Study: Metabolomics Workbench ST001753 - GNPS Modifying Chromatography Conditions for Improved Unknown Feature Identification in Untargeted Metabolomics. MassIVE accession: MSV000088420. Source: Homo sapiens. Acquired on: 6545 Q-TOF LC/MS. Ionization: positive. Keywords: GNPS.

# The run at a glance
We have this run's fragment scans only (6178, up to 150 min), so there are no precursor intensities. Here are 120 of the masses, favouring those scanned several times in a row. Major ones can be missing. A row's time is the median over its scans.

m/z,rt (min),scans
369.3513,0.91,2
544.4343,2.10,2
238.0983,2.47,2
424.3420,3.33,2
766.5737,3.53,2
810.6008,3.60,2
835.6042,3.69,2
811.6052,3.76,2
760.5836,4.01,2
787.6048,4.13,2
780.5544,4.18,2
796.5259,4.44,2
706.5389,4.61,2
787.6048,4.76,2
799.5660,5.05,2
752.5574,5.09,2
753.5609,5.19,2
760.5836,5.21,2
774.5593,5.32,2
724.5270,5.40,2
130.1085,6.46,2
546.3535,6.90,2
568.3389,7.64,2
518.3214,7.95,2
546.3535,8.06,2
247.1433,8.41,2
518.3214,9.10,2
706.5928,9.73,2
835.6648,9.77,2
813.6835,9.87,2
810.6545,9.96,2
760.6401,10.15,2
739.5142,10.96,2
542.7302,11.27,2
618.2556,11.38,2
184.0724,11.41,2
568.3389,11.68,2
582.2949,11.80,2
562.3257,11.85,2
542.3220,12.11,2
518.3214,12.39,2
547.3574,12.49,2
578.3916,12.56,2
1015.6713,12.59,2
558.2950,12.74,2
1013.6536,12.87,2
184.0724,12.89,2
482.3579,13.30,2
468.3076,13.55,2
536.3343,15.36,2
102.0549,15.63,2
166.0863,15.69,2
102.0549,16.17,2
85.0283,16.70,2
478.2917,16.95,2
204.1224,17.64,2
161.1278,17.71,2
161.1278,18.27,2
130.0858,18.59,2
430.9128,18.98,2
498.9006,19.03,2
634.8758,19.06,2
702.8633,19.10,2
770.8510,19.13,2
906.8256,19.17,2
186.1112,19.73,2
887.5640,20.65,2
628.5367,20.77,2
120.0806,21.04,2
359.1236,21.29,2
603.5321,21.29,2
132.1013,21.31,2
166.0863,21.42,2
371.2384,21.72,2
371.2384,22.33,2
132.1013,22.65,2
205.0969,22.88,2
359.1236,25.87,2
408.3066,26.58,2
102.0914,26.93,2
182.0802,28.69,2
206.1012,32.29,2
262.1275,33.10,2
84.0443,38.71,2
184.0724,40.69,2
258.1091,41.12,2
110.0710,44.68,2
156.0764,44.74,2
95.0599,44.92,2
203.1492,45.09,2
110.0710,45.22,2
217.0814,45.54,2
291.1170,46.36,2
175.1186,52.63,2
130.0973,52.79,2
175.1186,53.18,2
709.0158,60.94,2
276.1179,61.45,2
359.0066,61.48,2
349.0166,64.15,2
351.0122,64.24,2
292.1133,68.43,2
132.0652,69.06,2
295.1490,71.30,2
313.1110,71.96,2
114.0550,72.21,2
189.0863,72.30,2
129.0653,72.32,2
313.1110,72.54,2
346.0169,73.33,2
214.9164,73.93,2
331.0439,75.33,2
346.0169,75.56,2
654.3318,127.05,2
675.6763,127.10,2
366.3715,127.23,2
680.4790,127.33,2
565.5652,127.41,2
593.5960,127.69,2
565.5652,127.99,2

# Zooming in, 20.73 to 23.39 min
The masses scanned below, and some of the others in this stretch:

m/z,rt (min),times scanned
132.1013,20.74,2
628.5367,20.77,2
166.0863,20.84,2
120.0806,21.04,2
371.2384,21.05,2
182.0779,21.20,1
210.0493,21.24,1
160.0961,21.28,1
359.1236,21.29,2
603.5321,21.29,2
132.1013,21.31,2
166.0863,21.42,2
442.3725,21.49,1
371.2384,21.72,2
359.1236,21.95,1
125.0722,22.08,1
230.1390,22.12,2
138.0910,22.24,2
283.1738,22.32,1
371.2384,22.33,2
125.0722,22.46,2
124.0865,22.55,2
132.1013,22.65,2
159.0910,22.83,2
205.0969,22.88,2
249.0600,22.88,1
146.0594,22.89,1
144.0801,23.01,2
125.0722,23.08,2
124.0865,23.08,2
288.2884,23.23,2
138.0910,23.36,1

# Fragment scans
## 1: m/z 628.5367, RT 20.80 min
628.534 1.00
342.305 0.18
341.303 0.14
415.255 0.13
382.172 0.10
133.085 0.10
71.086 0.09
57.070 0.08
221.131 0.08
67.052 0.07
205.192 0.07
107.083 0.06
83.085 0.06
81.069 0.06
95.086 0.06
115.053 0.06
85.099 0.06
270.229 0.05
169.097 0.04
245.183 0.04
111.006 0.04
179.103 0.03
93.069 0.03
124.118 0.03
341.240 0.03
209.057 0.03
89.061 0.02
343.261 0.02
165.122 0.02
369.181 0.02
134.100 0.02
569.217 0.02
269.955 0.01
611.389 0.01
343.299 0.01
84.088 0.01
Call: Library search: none. No confident formula. Fragments with one fitting formula: 165.122 C6H17N2O3+, 95.086 C7H11+, 93.069 C7H9+, 83.085 C6H11+, 81.069 C6H9+, 71.086 C5H11+, 57.070 C4H9+.

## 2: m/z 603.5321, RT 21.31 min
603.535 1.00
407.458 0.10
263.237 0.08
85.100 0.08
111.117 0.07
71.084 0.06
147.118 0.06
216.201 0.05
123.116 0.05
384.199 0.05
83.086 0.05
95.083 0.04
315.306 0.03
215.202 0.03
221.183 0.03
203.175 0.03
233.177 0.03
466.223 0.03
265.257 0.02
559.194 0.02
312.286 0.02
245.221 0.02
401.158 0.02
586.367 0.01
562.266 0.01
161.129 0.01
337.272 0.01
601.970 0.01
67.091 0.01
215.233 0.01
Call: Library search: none. No confident formula. Fragments with one fitting formula: 123.116 C9H15+, 111.117 C8H15+, 85.100 C6H13+, 83.086 C6H11+.

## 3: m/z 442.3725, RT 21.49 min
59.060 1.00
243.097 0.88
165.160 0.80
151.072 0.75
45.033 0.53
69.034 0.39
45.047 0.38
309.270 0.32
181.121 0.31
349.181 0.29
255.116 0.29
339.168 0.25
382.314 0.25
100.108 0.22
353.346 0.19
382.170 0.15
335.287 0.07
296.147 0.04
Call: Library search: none. No confident formula. Fragments with one fitting formula: 69.034 C4H5O+, 59.060 C2H7N2+, 45.033 C2H5O+.

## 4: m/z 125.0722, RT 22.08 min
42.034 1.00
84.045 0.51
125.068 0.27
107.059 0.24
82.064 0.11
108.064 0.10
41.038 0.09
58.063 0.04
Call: The ion is C6H9N2O+.
Fragment ions: 107.059 C6H7N2+; 84.045 C4H6NO+; 82.064 C5H8N+; 42.034 C2H4N+; 41.038 C3H5+

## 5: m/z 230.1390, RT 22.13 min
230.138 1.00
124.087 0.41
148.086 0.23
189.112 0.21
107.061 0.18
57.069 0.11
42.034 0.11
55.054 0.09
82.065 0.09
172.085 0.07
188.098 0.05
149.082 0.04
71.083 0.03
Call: The ion is C12H16N5+. Likely class: Diazines.
Fragment ions: 230.138 precursor; 189.112 C10H13N4+; 149.082 C7H9N4+; 148.086 C8H10N3+; 124.087 C6H10N3+; 82.065 C5H8N+; 57.069 C4H9+; 55.054 C4H7+; 42.034 C2H4N+

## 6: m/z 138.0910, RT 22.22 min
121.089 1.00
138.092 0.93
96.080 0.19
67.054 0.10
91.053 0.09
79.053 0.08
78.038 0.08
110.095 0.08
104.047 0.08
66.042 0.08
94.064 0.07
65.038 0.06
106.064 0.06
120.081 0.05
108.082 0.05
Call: The ion is C8H12NO+.
Structure candidates, most likely first: 0.14 1-hydroxy-2,3,4-trimethylpyridin-1-ium, Cc1cc[n+](O)c(C)c1C as [M]+; 0.11 1-hydroxy-2,3,6-trimethylpyridin-1-ium, Cc1ccc(C)[n+](O)c1C as [M]+; 0.10 1-hydroxy-2,4,6-trimethylpyridin-1-ium, Cc1cc(C)[n+](O)c(C)c1 as [M]+; 0.09 1-hydroxy-3,4,5-trimethylpyridin-1-ium, Cc1c[n+](O)cc(C)c1C as [M]+; 0.04 2,4,5-trimethyl-1-oxidopyridin-1-ium, Cc1cc(C)[n+]([O-])cc1C as [M+H]+; 0.52 something else
Fragment ions: 138.092 precursor; 121.089 C8H11N+•; 120.081 C8H10N+; 106.064 C7H8N+; 96.080 C6H10N+; 94.064 C6H8N+; 91.053 C7H7+; 67.054 C5H7+; 65.038 C5H5+

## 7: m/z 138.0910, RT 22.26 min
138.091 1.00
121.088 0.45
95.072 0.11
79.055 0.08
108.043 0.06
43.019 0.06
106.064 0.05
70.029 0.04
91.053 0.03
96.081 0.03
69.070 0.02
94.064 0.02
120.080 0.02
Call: Ion C8H12NO+, likely [M+H]+ of C8H11NO; structure open.
Structure candidates, most likely first: 0.25 2,4,6-Trimethylpyridine 1-oxide, Cc1cc(C)[n+]([O-])c(C)c1 as [M+H]+; 0.13 1-hydroxy-2,4,5-trimethylpyridin-1-ium, Cc1cc(C)[n+](O)cc1C as [M]+; 0.09 1-hydroxy-2,3,6-trimethylpyridin-1-ium, Cc1ccc(C)[n+](O)c1C as [M]+; 0.07 1-hydroxy-2,3,4-trimethylpyridin-1-ium, Cc1cc[n+](O)c(C)c1C as [M]+; 0.04 2,3,5-trimethyl-1-oxidopyridin-1-ium, Cc1cc(C)c(C)[n+]([O-])c1 as [M+H]+; 0.42 something else
Fragment ions: 138.091 precursor; 121.088 C8H11N+•; 120.080 C8H10N+; 108.043 C6H6NO+; 106.064 C7H8N+; 96.081 C6H10N+; 91.053 C7H7+; 79.055 C6H7+; 70.029 C3H4NO+; 69.070 C5H9+; 43.019 C2H3O+

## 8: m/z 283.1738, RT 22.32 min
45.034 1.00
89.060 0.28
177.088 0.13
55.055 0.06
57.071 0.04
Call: C12H26O7, seen as [M+H]+; assigned to Hexaethylene glycol, OCCOCCOCCOCCOCCOCCO. Likely class: Organooxygen compounds.
Structure candidates for C12H26O7 [M+H]+, most likely first: 0.94 Hexaethylene glycol, OCCOCCOCCOCCOCCOCCO; 0.06 something else
Fragment ions: 89.060 C4H9O2+ from *CCOCCO; 45.034 C2H5O+

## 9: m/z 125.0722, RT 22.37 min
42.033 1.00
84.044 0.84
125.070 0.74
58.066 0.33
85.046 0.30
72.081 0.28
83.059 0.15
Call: The ion is C6H9N2O+.
Fragment ions: 125.070 precursor; 84.044 C4H6NO+; 58.066 C3H8N+; 42.033 C2H4N+

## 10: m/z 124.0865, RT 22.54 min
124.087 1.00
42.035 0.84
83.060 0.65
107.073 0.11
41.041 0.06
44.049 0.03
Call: The ion is C6H10N3+.
Fragment ions: 124.087 precursor; 83.060 C4H7N2+; 44.049 C2H6N+; 42.035 C2H4N+

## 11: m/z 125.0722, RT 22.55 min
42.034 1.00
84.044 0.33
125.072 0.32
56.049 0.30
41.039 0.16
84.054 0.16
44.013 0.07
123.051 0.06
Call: The ion is C6H9N2O+.
Fragment ions: 125.072 precursor; 84.044 C4H6NO+; 56.049 C3H6N+; 44.013 CH2NO+; 42.034 C2H4N+; 41.039 C3H5+

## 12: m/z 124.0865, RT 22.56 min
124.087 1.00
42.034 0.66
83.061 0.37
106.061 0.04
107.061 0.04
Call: The ion is C6H10N3+.
Fragment ions: 124.087 precursor; 83.061 C4H7N2+; 42.034 C2H4N+

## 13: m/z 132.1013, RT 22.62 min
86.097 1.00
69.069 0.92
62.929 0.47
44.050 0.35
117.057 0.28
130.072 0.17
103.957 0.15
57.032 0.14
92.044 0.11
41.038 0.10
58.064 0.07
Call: Ion C6H14NO2+, likely [M+H]+ of C6H13NO2; structure open. Likely class: Carboxylic acids and derivatives.
Structure candidates for C6H13NO2 [M+H]+, most likely first: 0.38 Isoleucine, CCC(C)C(N)C(=O)O; 0.10 Leucine, CC(C)CC(N)C(=O)O; 0.03 Norleucine, CCCCC(N)C(=O)O; 0.49 something else
Fragment ions: 86.097 C5H12N+; 69.069 C5H9+; 44.050 C2H6N+; 41.038 C3H5+

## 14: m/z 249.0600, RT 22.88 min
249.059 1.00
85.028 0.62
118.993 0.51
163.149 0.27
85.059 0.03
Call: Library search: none. No confident formula. Fragments with one fitting formula: 85.028 C4H5O2+.

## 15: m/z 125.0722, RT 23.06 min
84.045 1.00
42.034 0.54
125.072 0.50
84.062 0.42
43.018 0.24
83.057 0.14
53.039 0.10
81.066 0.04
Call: The ion is C6H9N2O+.
Fragment ions: 125.072 precursor; 84.045 C4H6NO+; 53.039 C4H5+; 43.018 C2H3O+; 42.034 C2H4N+

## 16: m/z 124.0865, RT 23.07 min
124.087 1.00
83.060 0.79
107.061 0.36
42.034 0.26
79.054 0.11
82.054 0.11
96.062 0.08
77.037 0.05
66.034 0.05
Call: The ion is C6H10N3+.
Fragment ions: 124.087 precursor; 107.061 C6H7N2+; 83.060 C4H7N2+; 66.034 C4H4N+; 42.034 C2H4N+

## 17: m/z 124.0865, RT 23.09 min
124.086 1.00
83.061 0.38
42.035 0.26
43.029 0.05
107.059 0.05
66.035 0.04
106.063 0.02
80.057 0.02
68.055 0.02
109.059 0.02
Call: The ion is C6H10N3+.
Fragment ions: 124.086 precursor; 107.059 C6H7N2+; 83.061 C4H7N2+; 42.035 C2H4N+

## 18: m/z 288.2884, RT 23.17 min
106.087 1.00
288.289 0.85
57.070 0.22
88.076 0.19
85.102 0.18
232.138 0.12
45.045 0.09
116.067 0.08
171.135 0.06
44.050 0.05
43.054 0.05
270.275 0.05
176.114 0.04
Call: The ion is C17H38NO2+.
Fragment ions: 288.289 precursor; 85.102 C6H13+; 57.070 C4H9+; 43.054 C3H7+

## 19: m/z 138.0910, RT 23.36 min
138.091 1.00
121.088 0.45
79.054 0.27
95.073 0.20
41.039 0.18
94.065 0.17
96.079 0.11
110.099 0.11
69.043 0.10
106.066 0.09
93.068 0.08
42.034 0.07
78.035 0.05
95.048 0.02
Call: The ion is C8H12NO+. Likely class: Pyridines and derivatives.
Structure candidates for C8H12NO [M]+, most likely first: 0.15 1-hydroxy-2,4,6-trimethylpyridin-1-ium, Cc1cc(C)[n+](O)c(C)c1; 0.10 1-hydroxy-2,3,4-trimethylpyridin-1-ium, Cc1cc[n+](O)c(C)c1C; 0.10 1-hydroxy-2,4,5-trimethylpyridin-1-ium, Cc1cc(C)[n+](O)cc1C; 0.08 1-hydroxy-2,3,6-trimethylpyridin-1-ium, Cc1ccc(C)[n+](O)c1C; 0.57 something else
Fragment ions: 138.091 precursor; 121.088 C8H11N+•; 106.066 C7H8N+; 94.065 C6H8N+; 79.054 C6H7+; 42.034 C2H4N+; 41.039 C3H5+

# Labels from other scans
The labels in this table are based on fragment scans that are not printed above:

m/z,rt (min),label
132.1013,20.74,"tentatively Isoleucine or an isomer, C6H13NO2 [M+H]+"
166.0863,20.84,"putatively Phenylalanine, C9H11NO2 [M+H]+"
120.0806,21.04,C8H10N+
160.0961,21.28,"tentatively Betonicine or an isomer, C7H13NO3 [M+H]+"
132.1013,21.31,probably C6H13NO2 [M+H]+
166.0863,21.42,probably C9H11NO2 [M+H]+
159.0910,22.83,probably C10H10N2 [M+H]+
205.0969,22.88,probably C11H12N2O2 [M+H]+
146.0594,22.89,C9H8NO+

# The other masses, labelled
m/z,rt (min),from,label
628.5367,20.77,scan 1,unknown
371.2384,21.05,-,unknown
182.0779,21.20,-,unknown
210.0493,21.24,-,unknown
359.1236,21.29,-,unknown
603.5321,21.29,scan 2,unknown
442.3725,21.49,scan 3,unknown
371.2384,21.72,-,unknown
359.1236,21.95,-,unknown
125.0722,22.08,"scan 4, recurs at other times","C6H9N2O+ (perhaps background, or a peak's tail)"
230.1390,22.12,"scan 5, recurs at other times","C12H16N5+ (perhaps background, or a peak's tail)"
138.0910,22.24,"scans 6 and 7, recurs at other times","probably C8H11NO [M+H]+ (perhaps background, or a peak's tail)"
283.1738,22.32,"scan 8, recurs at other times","Hexaethylene glycol, C12H26O7 [M+H]+, usually a lab contaminant (perhaps background, or a peak's tail)"
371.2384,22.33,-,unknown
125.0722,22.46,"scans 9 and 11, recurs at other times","C6H9N2O+ (perhaps background, or a peak's tail)"
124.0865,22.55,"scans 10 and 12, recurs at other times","C6H10N3+ (perhaps background, or a peak's tail)"
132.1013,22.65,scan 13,probably C6H13NO2 [M+H]+
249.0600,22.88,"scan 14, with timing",probably [M+2Na-H]+ of the molecule that gives 205.0969 (C11H12N2O2)
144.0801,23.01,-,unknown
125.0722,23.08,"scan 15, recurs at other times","C6H9N2O+ (perhaps background, or a peak's tail)"
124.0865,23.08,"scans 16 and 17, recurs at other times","C6H10N3+ (perhaps background, or a peak's tail)"
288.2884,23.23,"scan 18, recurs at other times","C17H38NO2+ (perhaps background, or a peak's tail)"
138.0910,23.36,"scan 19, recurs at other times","C8H12NO+ (perhaps background, or a peak's tail)"

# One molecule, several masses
- At 22.88 min, 2 masses probably come from one molecule, C11H12N2O2: 205.0969 [M+H]+ and 249.0600 [M+2Na-H]+.